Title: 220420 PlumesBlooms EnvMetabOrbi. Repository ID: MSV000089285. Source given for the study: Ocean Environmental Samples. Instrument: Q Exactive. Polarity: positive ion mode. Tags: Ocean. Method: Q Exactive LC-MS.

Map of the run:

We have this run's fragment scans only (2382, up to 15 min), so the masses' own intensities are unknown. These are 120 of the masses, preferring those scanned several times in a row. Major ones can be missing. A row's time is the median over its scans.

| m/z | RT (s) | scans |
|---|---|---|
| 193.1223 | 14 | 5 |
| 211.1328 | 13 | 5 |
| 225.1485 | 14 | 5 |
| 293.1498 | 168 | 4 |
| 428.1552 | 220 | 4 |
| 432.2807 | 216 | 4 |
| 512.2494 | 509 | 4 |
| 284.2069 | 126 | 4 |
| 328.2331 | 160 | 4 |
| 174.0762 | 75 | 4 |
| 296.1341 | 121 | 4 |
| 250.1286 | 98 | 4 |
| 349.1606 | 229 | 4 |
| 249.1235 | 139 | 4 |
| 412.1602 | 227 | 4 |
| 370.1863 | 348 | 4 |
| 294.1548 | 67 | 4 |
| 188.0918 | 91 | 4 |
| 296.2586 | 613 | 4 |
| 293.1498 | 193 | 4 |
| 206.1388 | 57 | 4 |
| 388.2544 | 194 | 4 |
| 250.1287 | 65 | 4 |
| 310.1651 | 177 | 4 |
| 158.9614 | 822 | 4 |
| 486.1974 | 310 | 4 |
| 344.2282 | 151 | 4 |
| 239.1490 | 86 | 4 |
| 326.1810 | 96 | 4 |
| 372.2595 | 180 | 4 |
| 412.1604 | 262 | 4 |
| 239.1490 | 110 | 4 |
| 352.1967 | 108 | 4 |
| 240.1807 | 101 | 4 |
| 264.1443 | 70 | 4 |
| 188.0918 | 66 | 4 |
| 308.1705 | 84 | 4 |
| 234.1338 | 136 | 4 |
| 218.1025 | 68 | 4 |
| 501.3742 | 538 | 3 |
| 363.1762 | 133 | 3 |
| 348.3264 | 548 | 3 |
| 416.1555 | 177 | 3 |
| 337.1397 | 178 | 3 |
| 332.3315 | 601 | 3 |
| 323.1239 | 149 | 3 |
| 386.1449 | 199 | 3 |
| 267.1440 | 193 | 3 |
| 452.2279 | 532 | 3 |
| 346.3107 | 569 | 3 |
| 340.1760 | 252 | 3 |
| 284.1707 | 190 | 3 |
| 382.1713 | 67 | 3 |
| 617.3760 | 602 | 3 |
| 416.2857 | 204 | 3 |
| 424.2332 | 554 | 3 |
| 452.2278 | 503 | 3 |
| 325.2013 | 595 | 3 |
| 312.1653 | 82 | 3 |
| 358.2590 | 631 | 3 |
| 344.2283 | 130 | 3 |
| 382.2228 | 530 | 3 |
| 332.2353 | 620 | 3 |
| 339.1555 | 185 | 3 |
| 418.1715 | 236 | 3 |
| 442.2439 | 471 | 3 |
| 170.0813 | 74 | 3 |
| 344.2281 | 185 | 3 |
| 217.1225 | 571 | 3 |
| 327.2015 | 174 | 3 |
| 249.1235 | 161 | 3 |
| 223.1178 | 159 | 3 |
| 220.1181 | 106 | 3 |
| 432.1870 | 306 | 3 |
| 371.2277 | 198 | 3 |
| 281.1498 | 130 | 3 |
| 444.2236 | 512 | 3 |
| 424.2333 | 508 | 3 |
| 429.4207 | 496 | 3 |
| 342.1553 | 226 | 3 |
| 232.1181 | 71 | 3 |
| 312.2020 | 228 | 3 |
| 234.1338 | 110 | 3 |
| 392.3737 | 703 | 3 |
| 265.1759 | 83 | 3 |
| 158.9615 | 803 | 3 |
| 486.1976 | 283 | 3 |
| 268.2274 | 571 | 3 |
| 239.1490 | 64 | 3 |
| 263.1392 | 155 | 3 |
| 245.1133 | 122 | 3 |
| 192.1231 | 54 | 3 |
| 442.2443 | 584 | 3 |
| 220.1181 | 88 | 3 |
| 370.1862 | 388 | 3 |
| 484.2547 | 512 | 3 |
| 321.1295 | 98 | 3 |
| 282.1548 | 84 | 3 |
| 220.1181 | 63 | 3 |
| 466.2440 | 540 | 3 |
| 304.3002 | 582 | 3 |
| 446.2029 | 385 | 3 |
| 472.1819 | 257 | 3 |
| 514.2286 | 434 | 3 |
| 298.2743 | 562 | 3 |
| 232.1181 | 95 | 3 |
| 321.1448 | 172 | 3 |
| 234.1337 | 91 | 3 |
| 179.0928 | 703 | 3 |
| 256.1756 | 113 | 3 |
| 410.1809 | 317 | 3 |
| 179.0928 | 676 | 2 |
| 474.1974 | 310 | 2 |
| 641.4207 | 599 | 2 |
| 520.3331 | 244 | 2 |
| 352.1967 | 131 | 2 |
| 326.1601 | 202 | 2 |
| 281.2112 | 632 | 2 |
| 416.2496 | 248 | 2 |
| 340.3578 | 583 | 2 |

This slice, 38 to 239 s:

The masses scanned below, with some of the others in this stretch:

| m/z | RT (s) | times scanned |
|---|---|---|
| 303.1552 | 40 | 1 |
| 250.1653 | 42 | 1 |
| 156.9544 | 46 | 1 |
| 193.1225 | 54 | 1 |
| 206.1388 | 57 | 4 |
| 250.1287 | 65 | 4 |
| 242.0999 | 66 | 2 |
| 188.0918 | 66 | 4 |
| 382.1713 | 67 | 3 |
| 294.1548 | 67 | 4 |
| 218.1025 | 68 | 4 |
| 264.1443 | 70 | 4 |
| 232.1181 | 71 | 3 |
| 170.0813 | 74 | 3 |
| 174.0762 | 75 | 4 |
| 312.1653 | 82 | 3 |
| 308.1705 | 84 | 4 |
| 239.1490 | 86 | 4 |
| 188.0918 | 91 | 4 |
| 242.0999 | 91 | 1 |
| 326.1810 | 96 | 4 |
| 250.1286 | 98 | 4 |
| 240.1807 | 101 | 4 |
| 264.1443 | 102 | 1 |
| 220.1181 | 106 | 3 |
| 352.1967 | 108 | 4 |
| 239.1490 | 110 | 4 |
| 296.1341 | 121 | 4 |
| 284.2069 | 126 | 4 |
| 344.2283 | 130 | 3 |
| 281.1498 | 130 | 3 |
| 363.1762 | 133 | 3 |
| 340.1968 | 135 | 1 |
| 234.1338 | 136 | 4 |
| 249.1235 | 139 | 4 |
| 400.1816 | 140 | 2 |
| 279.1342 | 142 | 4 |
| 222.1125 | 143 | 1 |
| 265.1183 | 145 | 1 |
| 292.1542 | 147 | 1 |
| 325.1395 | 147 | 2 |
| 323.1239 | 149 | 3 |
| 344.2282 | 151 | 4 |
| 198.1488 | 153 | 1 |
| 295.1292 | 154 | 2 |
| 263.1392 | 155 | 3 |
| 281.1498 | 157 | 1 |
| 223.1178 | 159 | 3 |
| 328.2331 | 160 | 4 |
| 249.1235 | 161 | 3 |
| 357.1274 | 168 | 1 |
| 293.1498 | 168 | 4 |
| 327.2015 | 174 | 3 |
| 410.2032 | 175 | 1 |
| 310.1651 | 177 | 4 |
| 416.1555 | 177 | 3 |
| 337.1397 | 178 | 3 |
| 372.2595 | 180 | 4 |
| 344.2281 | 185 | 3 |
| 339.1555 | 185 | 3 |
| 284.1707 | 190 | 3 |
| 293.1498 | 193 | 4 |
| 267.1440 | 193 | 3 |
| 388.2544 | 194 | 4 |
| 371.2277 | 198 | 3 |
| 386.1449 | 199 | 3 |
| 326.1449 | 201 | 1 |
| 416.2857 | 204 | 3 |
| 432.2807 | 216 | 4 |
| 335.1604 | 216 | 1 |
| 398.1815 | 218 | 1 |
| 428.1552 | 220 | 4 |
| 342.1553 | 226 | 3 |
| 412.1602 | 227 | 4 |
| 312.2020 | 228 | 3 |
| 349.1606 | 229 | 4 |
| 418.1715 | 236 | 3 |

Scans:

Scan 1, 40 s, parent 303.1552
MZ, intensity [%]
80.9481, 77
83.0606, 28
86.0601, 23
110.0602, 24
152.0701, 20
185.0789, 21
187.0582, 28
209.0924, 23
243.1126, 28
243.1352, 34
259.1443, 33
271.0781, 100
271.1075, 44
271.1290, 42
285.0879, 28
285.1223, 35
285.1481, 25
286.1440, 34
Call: Ion formula probably C13H23N2O6+. This ion alone may not settle the call.

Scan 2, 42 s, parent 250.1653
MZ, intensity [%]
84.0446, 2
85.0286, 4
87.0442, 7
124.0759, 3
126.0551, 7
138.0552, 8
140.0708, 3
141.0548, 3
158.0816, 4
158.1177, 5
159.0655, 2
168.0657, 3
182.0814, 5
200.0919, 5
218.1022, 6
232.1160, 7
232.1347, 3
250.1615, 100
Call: By mass alone: 158.1177 C8H16NO2+, 87.0442 C4H7O2+.

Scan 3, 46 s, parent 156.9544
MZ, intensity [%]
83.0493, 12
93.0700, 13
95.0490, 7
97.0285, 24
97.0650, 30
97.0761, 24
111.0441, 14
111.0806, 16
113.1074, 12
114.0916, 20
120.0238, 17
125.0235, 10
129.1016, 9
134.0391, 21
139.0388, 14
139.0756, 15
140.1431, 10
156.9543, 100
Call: Not annotated.

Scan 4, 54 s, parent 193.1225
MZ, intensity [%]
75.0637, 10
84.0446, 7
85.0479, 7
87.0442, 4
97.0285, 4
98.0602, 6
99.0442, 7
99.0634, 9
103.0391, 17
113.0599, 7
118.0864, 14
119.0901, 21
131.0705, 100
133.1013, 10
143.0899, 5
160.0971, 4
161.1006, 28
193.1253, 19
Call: Ion formula C12H17O2+; adduct and structure open. This ion alone may not settle the call. Some main peaks are unassigned, so the spectrum may be mixed.

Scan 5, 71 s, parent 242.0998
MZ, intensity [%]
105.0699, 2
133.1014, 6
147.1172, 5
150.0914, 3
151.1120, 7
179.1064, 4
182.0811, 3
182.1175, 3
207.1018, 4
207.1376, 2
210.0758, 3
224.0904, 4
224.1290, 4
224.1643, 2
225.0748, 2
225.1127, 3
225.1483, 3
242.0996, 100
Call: Ion formula C9H17NNaO5+; adduct and structure open. This ion alone may not settle the call.

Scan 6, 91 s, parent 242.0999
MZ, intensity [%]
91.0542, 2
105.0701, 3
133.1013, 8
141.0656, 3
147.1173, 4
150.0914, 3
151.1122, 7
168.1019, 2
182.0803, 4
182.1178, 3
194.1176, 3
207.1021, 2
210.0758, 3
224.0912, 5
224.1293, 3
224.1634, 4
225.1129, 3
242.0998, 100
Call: Ion formula C9H17NNaO5+; adduct and structure open. This ion alone may not settle the call.

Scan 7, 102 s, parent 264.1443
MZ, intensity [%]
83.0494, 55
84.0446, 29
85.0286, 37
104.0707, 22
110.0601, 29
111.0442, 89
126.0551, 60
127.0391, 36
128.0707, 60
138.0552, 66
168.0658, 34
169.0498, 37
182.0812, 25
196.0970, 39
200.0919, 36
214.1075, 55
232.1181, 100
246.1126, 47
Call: C11H22NO6+; most likely C11H21NO6 as [M+H]+. No structure assigned. Confidence 0.90. Class: Organooxygen compounds.
Assigned peaks:
  83.0494 = C5H7O+
  84.0446 = C4H6NO+
  85.0286 = C4H5O2+
  104.0707 = C4H10NO2+
  110.0601 = C6H8NO+
  111.0442 = C6H7O2+
  126.0551 = C6H8NO2+
  127.0391 = C6H7O3+
  128.0707 = C6H10NO2+
  138.0552 = C7H8NO2+
  168.0658 = C8H10NO3+
  169.0498 = C8H9O4+
  182.0812 = C9H12NO3+
  196.0970 = C10H14NO3+
  200.0919 = C9H14NO4+
  214.1075 = C10H16NO4+
  232.1181 = C10H18NO5+ (loss of CH4O)

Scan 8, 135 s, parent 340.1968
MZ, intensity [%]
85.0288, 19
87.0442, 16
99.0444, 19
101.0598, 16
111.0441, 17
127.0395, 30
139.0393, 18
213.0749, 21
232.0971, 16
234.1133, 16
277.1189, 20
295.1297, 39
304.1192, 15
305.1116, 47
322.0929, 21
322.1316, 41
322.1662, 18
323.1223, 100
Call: Ion formula probably C14H30NO8+. This spectrum alone may not be enough to confirm it.

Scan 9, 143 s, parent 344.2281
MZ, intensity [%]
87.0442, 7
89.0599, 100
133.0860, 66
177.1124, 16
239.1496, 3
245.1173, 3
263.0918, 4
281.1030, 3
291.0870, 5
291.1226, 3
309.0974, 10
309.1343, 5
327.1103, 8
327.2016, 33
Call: heptaethylene glycol, OCCOCCOCCOCCOCCOCCOCCO or a close isomer (C14H30O8, [M+NH4]+). Confidence 0.90.
Assigned peaks:
  87.0442 = C4H7O2+
  89.0599 = C4H9O2+
  133.0860 = C6H13O3+
  177.1124 = C8H17O4+
  327.2016 = C14H31O8+ (loss of NH3)
Ranked candidates for C14H30O8 [M+NH4]+:
  heptaethylene glycol, OCCOCCOCCOCCOCCOCCOCCO 15%
  not listed 85%

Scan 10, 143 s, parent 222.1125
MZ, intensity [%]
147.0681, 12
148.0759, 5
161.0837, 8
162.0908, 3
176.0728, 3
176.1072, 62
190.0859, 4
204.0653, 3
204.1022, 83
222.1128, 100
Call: C12H16NO3+; most likely C12H15NO3 as [M+H]+. No structure assigned. Confidence 0.92.
Assigned peaks:
  147.0681 = C9H9NO+•
  148.0759 = C9H10NO+ (loss of C3H6O2)
  176.1072 = C11H14NO+ (loss of CH2O2)
  190.0859 = C11H12NO2+ (loss of CH4O)
  204.1022 = C12H14NO2+ (loss of H2O)
  222.1128 = precursor

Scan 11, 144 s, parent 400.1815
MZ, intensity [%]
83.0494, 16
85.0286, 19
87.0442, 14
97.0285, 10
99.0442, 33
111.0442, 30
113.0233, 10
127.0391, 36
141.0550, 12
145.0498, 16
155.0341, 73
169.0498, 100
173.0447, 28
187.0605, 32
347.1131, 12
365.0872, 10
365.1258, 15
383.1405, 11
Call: C15H30NO11+; most likely C15H26O11 as [M+NH4]+. No structure assigned. Confidence 0.99. Class: Organooxygen compounds.
Assigned peaks:
  83.0494 = C5H7O+
  85.0286 = C4H5O2+
  87.0442 = C4H7O2+
  97.0285 = C5H5O2+
  99.0442 = C5H7O2+
  111.0442 = C6H7O2+
  113.0233 = C5H5O3+
  127.0391 = C6H7O3+
  141.0550 = C7H9O3+
  145.0498 = C6H9O4+
  155.0341 = C7H7O4+
  169.0498 = C8H9O4+
  173.0447 = C7H9O5+
  187.0605 = C8H11O5+

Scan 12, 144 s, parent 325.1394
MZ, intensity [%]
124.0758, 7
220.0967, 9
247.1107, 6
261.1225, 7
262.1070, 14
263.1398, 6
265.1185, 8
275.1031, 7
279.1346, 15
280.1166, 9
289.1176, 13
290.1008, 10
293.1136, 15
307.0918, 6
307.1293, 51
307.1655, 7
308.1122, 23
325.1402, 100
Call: Ion formula C15H21N2O6+; adduct and structure open. Confidence 0.99.
Assigned peaks:
  124.0758 = C7H10NO+
  220.0967 = C12H14NO3+
  262.1070 = C14H16NO4+ (loss of CH5NO2)
  263.1398 = C14H19N2O3+ (loss of CH2O3)
  265.1185 = C13H17N2O4+ (loss of C2H4O2)
  275.1031 = C14H15N2O4+
  279.1346 = C14H19N2O4+ (loss of CH2O2)
  293.1136 = C14H17N2O5+ (loss of CH4O)
  307.1293 = C15H19N2O5+ (loss of H2O)
  325.1402 = precursor

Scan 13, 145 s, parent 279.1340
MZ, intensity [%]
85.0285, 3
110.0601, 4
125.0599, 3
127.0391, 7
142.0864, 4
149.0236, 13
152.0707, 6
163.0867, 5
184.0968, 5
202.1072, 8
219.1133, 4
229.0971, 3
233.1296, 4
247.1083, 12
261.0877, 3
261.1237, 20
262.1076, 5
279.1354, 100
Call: Ion formula C14H19N2O4+; adduct and structure open. Confidence 0.91.
Assigned peaks:
  85.0285 = C4H5O2+
  110.0601 = C6H8NO+
  125.0599 = C7H9O2+
  127.0391 = C6H7O3+
  142.0864 = C7H12NO2+
  149.0236 = C8H5O3+
  152.0707 = C8H10NO2+
  163.0867 = C9H11N2O+
  184.0968 = C9H14NO3+ (loss of C5H5NO)
  202.1072 = C9H16NO4+ (loss of C5H3N)
  219.1133 = C12H15N2O2+ (loss of C2H4O2)
  229.0971 = C13H13N2O2+
  233.1296 = C13H17N2O2+ (loss of CH2O2)
  247.1083 = C13H15N2O3+ (loss of CH4O)
  261.1237 = C14H17N2O3+ (loss of H2O)
  262.1076 = C14H16NO4+ (loss of NH3)
  279.1354 = precursor

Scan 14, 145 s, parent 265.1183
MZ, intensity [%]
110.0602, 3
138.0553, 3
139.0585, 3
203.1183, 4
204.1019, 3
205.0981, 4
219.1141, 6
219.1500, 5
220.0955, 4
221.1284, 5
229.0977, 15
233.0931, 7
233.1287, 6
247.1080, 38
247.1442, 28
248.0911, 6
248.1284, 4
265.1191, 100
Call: Ion formula C13H17N2O4+; adduct and structure open. Confidence 0.99.
Assigned peaks:
  110.0602 = C6H8NO+
  138.0553 = C7H8NO2+
  203.1183 = C12H15N2O+ (loss of CH2O3)
  204.1019 = C12H14NO2+ (loss of CH3NO2)
  205.0981 = C11H13N2O2+ (loss of C2H4O2)
  221.1284 = C12H17N2O2+ (loss of CO2)
  229.0977 = C13H13N2O2+ (loss of 2 H2O)
  233.0931 = C12H13N2O3+ (loss of CH4O)
  247.1080 = C13H15N2O3+ (loss of H2O)
  248.0911 = C13H14NO4+ (loss of NH3)
  265.1191 = precursor

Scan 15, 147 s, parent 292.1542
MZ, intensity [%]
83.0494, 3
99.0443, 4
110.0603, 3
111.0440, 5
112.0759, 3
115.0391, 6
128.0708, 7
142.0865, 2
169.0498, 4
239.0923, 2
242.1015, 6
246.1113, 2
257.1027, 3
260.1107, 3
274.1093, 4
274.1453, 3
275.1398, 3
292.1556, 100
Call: Ion formula C16H22NO4+; adduct and structure open. Confidence 0.99.
Assigned peaks:
  83.0494 = C5H7O+
  99.0443 = C5H7O2+
  110.0603 = C6H8NO+
  111.0440 = C6H7O2+
  112.0759 = C6H10NO+
  115.0391 = C5H7O3+
  128.0708 = C6H10NO2+
  142.0865 = C7H12NO2+
  169.0498 = C8H9O4+
  292.1556 = precursor

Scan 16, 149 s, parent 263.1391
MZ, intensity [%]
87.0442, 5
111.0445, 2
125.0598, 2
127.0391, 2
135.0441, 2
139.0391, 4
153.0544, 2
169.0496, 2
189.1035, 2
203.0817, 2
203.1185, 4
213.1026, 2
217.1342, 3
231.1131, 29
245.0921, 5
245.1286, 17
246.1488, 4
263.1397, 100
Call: Ion formula C14H19N2O3+; adduct and structure open. Confidence 1.00.
Assigned peaks:
  87.0442 = C4H7O2+
  111.0445 = C6H7O2+
  125.0598 = C7H9O2+
  127.0391 = C6H7O3+
  135.0441 = C8H7O2+
  139.0391 = C7H7O3+
  153.0544 = C8H9O3+
  203.0817 = C11H11N2O2+ (loss of C3H8O)
  203.1185 = C12H15N2O+ (loss of C2H4O2)
  213.1026 = C13H13N2O+
  217.1342 = C13H17N2O+ (loss of CH2O2)
  231.1131 = C13H15N2O2+ (loss of CH4O)
  245.1286 = C14H17N2O2+ (loss of H2O)
  263.1397 = precursor

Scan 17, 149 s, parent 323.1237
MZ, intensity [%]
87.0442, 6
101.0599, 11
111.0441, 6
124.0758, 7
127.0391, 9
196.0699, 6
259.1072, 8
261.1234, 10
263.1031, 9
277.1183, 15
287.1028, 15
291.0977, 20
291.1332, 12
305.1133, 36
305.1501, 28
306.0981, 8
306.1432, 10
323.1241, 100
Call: Ion formula C15H19N2O6+; adduct and structure open. Confidence 0.95.
Assigned peaks:
  87.0442 = C4H7O2+
  101.0599 = C5H9O2+
  111.0441 = C6H7O2+
  124.0758 = C7H10NO+
  127.0391 = C6H7O3+
  259.1072 = C14H15N2O3+ (loss of CH2O2 + H2O)
  261.1234 = C14H17N2O3+ (loss of CH2O3)
  263.1031 = C13H15N2O4+ (loss of C2H4O2)
  277.1183 = C14H17N2O4+ (loss of CH2O2)
  287.1028 = C15H15N2O4+ (loss of 2 H2O)
  291.0977 = C14H15N2O5+ (loss of CH4O)
  305.1133 = C15H17N2O5+ (loss of H2O)
  306.0981 = C15H16NO6+ (loss of NH3)
  323.1241 = precursor

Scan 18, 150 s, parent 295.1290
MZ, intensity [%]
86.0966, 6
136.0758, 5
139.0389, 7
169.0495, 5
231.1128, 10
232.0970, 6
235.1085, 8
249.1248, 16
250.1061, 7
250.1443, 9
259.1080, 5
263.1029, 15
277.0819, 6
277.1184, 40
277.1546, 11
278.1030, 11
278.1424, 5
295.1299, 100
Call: Ion formula C14H19N2O5+; adduct and structure open. Confidence 1.00.
Assigned peaks:
  86.0966 = C5H12N+
  136.0758 = C8H10NO+
  139.0389 = C7H7O3+
  169.0495 = C8H9O4+
  231.1128 = C13H15N2O2+ (loss of CH2O2 + H2O)
  232.0970 = C13H14NO3+ (loss of CH5NO2)
  235.1085 = C12H15N2O3+ (loss of C2H4O2)
  259.1080 = C14H15N2O3+ (loss of 2 H2O)
  263.1029 = C13H15N2O4+ (loss of CH4O)
  277.1184 = C14H17N2O4+ (loss of H2O)
  278.1030 = C14H16NO5+ (loss of NH3)
  295.1299 = precursor

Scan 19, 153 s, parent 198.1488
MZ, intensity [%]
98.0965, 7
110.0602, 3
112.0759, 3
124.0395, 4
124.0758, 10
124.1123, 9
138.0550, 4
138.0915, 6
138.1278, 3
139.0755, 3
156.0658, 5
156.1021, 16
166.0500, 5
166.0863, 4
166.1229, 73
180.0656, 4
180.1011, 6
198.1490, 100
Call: Ion formula C11H20NO2+; adduct and structure open. Confidence 1.00.
Assigned peaks:
  98.0965 = C6H12N+
  124.0758 = C7H10NO+ (loss of C4H10O)
  124.1123 = C8H14N+ (loss of C3H6O2)
  138.0915 = C8H12NO+ (loss of C3H8O)
  156.1021 = C8H14NO2+ (loss of C3H6)
  166.1229 = C10H16NO+ (loss of CH4O)
  198.1490 = precursor

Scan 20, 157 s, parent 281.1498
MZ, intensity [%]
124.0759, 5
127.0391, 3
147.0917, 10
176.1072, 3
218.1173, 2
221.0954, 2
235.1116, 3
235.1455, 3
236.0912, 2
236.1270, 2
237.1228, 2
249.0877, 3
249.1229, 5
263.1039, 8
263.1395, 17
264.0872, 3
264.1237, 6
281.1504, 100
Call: Ion formula C14H21N2O4+; adduct and structure open. Confidence 0.91.
Assigned peaks:
  124.0759 = C7H10NO+
  127.0391 = C6H7O3+
  147.0917 = C9H11N2+
  176.1072 = C11H14NO+
  218.1173 = C13H16NO2+ (loss of CH5NO2)
  236.0912 = C12H14NO4+ (loss of C2H7N)
  237.1228 = C12H17N2O3+ (loss of C2H4O)
  249.1229 = C13H17N2O3+ (loss of CH4O)
  263.1395 = C14H19N2O3+ (loss of H2O)
  264.1237 = C14H18NO4+ (loss of NH3)
  281.1504 = precursor

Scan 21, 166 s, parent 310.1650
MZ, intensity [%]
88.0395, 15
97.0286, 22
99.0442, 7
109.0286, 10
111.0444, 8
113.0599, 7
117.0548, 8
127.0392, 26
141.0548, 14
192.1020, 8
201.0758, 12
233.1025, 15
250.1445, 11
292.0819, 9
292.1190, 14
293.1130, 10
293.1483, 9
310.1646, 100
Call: Ion formula probably C16H24NO5+. Confidence 0.88.
Assigned peaks:
  88.0395 = C3H6NO2+
  97.0286 = C5H5O2+
  99.0442 = C5H7O2+
  109.0286 = C6H5O2+
  111.0444 = C6H7O2+
  113.0599 = C6H9O2+
  117.0548 = C5H9O3+
  127.0392 = C6H7O3+
  141.0548 = C7H9O3+
  192.1020 = C11H14NO2+
  201.0758 = C9H13O5+
  250.1445 = C14H20NO3+ (loss of C2H4O2)
  310.1646 = precursor

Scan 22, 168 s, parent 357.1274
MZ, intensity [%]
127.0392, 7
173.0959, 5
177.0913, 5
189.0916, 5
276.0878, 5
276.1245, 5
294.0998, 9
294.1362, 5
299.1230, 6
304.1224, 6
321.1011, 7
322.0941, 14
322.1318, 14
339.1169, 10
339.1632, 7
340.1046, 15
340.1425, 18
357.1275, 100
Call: Ion formula C13H22N2NaO8+; adduct and structure open. This ion alone may not settle the call.

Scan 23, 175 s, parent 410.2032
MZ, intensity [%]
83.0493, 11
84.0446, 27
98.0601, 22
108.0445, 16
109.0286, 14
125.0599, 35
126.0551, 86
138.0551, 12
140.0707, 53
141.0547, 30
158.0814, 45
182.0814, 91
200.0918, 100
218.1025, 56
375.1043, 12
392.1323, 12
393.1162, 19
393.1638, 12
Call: Ranked ion formulas (unconfirmed): C17H32NO10+, score 0.19. By mass alone: 158.0814 C7H12NO3+, 141.0547 C7H9O3+, 140.0707 C7H10NO2+, 138.0551 C7H8NO2+, 126.0551 C6H8NO2+, 125.0599 C7H9O2+, 109.0286 C6H5O2+, 108.0445 C6H6NO+, 98.0601 C5H8NO+, 84.0446 C4H6NO+, 83.0493 C5H7O+.

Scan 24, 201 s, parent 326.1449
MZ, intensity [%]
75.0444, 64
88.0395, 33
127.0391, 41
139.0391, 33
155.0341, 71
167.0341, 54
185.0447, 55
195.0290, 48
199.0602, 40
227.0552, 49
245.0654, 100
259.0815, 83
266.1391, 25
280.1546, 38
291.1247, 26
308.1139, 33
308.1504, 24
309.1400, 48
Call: Ion formula C12H24NO9+; adduct and structure open. Confidence 0.97.
Assigned peaks:
  75.0444 = C3H7O2+
  127.0391 = C6H7O3+
  139.0391 = C7H7O3+
  155.0341 = C7H7O4+
  167.0341 = C8H7O4+
  195.0290 = C9H7O5+
  199.0602 = C9H11O5+
  227.0552 = C10H11O6+
  245.0654 = C10H13O7+
  259.0815 = C11H15O7+

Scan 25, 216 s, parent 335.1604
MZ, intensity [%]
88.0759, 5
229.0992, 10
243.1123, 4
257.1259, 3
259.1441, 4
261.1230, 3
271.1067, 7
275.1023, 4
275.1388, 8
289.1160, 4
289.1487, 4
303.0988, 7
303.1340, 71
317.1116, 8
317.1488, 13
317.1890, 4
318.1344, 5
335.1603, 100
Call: Ion formula C17H23N2O5+; adduct and structure open. Confidence 0.98.
Assigned peaks:
  88.0759 = C4H10NO+
  243.1123 = C14H15N2O2+ (loss of C3H8O3)
  259.1441 = C15H19N2O2+ (loss of C2H4O3)
  261.1230 = C14H17N2O3+ (loss of C3H6O2)
  275.1023 = C14H15N2O4+ (loss of C3H8O)
  275.1388 = C15H19N2O3+ (loss of C2H4O2)
  303.1340 = C16H19N2O4+ (loss of CH4O)
  318.1344 = C17H20NO5+ (loss of NH3)
  335.1603 = precursor

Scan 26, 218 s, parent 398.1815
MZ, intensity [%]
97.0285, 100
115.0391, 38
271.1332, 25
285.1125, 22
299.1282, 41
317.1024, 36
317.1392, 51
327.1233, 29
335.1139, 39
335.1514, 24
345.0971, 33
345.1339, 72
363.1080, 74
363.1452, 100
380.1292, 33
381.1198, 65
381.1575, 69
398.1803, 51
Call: C19H28NO8+; most likely C19H24O8 as [M+NH4]+. No structure assigned. Confidence 0.99.
Assigned peaks:
  97.0285 = C5H5O2+
  115.0391 = C5H7O3+
  271.1332 = C17H19O3+
  285.1125 = C17H17O4+
  299.1282 = C18H19O4+
  317.1024 = C17H17O6+
  317.1392 = C18H21O5+
  327.1233 = C19H19O5+
  335.1139 = C17H19O7+
  345.1339 = C19H21O6+ (loss of 2 H2O + NH3)
  363.1452 = C19H23O7+ (loss of H2O + NH3)
  398.1803 = precursor

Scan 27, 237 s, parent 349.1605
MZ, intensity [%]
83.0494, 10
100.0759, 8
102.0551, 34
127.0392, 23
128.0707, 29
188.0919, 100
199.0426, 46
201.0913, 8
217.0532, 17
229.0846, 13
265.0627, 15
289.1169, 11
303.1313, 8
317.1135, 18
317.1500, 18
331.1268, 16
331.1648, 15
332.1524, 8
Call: C14H25N2O8+; most likely C14H24N2O8 as [M+H]+. No structure assigned. Confidence 0.74. Class: Carboxylic acids and derivatives.
Assigned peaks:
  83.0494 = C5H7O+
  100.0759 = C5H10NO+
  102.0551 = C4H8NO2+
  127.0392 = C6H7O3+
  128.0707 = C6H10NO2+
  188.0919 = C8H14NO4+
  201.0913 = C13H13O2+
  289.1169 = C12H19NO7+•
  331.1268 = C14H21NO8+•
Ranked candidates for C14H24N2O8 [M+H]+:
  O=C(O)CCN(CCC(=O)O)CCN(CCC(=O)O)CCC(=O)O 45%
  COC(=O)CN(CCN(CC(=O)OC)CC(=O)OC)CC(=O)OC 12%
  not listed 43%

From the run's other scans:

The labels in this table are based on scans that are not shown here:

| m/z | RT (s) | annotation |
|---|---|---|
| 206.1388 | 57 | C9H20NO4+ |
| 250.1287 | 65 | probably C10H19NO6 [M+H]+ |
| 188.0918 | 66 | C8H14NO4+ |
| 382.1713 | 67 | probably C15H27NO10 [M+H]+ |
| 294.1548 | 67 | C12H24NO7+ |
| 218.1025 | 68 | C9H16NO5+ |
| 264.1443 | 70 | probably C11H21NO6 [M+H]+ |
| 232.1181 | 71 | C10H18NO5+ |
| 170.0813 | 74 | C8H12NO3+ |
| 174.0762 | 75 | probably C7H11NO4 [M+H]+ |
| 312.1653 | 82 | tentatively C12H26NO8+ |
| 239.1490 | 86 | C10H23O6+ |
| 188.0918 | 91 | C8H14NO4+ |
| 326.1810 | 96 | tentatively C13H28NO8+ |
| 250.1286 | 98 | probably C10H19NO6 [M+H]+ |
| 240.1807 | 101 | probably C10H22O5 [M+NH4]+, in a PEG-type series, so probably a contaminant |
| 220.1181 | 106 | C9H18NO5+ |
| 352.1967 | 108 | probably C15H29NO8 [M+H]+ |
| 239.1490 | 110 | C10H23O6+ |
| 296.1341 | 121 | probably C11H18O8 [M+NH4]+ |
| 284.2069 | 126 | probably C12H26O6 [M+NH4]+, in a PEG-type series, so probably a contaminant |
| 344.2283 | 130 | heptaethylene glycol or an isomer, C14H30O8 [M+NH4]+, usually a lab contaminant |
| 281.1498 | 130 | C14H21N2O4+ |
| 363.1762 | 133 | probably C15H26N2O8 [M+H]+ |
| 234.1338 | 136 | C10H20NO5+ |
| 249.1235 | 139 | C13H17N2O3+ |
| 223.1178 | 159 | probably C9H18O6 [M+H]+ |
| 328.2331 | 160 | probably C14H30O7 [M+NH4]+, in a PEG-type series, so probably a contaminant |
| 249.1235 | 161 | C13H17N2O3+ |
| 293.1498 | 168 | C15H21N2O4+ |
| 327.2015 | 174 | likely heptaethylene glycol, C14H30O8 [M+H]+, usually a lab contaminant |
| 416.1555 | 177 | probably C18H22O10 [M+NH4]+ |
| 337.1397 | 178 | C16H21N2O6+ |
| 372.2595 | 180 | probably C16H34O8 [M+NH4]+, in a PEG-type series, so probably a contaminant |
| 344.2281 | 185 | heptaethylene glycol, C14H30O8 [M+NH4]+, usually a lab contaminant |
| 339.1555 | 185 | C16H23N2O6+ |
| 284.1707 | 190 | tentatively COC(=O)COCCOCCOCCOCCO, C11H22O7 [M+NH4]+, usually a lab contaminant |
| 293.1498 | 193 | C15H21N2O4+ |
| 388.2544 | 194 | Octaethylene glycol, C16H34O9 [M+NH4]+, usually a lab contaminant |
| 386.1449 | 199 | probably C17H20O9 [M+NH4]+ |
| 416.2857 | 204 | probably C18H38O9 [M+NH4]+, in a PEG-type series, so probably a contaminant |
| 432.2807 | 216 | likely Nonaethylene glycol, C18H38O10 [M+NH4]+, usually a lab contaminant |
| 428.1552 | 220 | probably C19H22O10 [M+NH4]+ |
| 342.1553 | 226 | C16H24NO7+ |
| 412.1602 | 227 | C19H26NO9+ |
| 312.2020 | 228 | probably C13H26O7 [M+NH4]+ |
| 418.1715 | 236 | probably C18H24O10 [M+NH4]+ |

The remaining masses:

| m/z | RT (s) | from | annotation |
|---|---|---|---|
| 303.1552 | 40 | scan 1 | tentatively C13H23N2O6+ |
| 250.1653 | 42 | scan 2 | unknown |
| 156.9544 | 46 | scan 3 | unknown |
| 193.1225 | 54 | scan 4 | probably C12H17O2+ (the spectrum may be mixed) |
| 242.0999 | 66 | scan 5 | probably C9H17NNaO5+ |
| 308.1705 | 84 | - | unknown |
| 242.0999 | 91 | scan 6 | probably C9H17NNaO5+ |
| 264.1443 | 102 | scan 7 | probably C11H21NO6 [M+H]+ |
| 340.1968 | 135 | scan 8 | tentatively C14H30NO8+ |
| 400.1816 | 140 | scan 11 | probably C15H26O11 [M+NH4]+ |
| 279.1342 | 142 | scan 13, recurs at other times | C14H19N2O4+ (perhaps background, or a peak's tail) |
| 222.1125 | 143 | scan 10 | probably C12H15NO3 [M+H]+ |
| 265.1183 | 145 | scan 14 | C13H17N2O4+ |
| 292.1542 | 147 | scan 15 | C16H22NO4+ |
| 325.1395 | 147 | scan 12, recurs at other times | C15H21N2O6+ (perhaps background, or a peak's tail) |
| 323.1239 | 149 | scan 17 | C15H19N2O6+ |
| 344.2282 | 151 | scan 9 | heptaethylene glycol or an isomer, C14H30O8 [M+NH4]+, usually a lab contaminant |
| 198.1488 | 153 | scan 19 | C11H20NO2+ |
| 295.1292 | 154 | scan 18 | C14H19N2O5+ |
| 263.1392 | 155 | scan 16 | C14H19N2O3+ |
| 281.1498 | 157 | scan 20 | C14H21N2O4+ |
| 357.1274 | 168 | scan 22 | probably C13H22N2NaO8+ |
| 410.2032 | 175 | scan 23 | unknown |
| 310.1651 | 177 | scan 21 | tentatively C16H24NO5+ |
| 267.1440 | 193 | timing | probably [M+H]+ of the molecule that gives 284.1707 (tentatively COC(=O)COCCOCCOCCOCCO), usually a lab contaminant |
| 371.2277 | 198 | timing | probably [M+H]+ of the molecule that gives 388.2544 (Octaethylene glycol), usually a lab contaminant |
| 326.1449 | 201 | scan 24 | C12H24NO9+ |
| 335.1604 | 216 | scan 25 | C17H23N2O5+ |
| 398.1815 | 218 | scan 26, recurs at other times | probably C19H24O8 [M+NH4]+ (perhaps background, or a peak's tail) |
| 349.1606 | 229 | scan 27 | probably C14H24N2O8 [M+H]+ |

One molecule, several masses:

- At 190 s, 2 masses probably come from one molecule, tentatively COC(=O)COCCOCCOCCOCCO (C11H22O7), usually a lab contaminant: 284.1707 [M+NH4]+ and 267.1440 [M+H]+.
- At 194 s, 2 masses probably come from one molecule, Octaethylene glycol (C16H34O9), usually a lab contaminant: 388.2544 [M+NH4]+ and 371.2277 [M+H]+.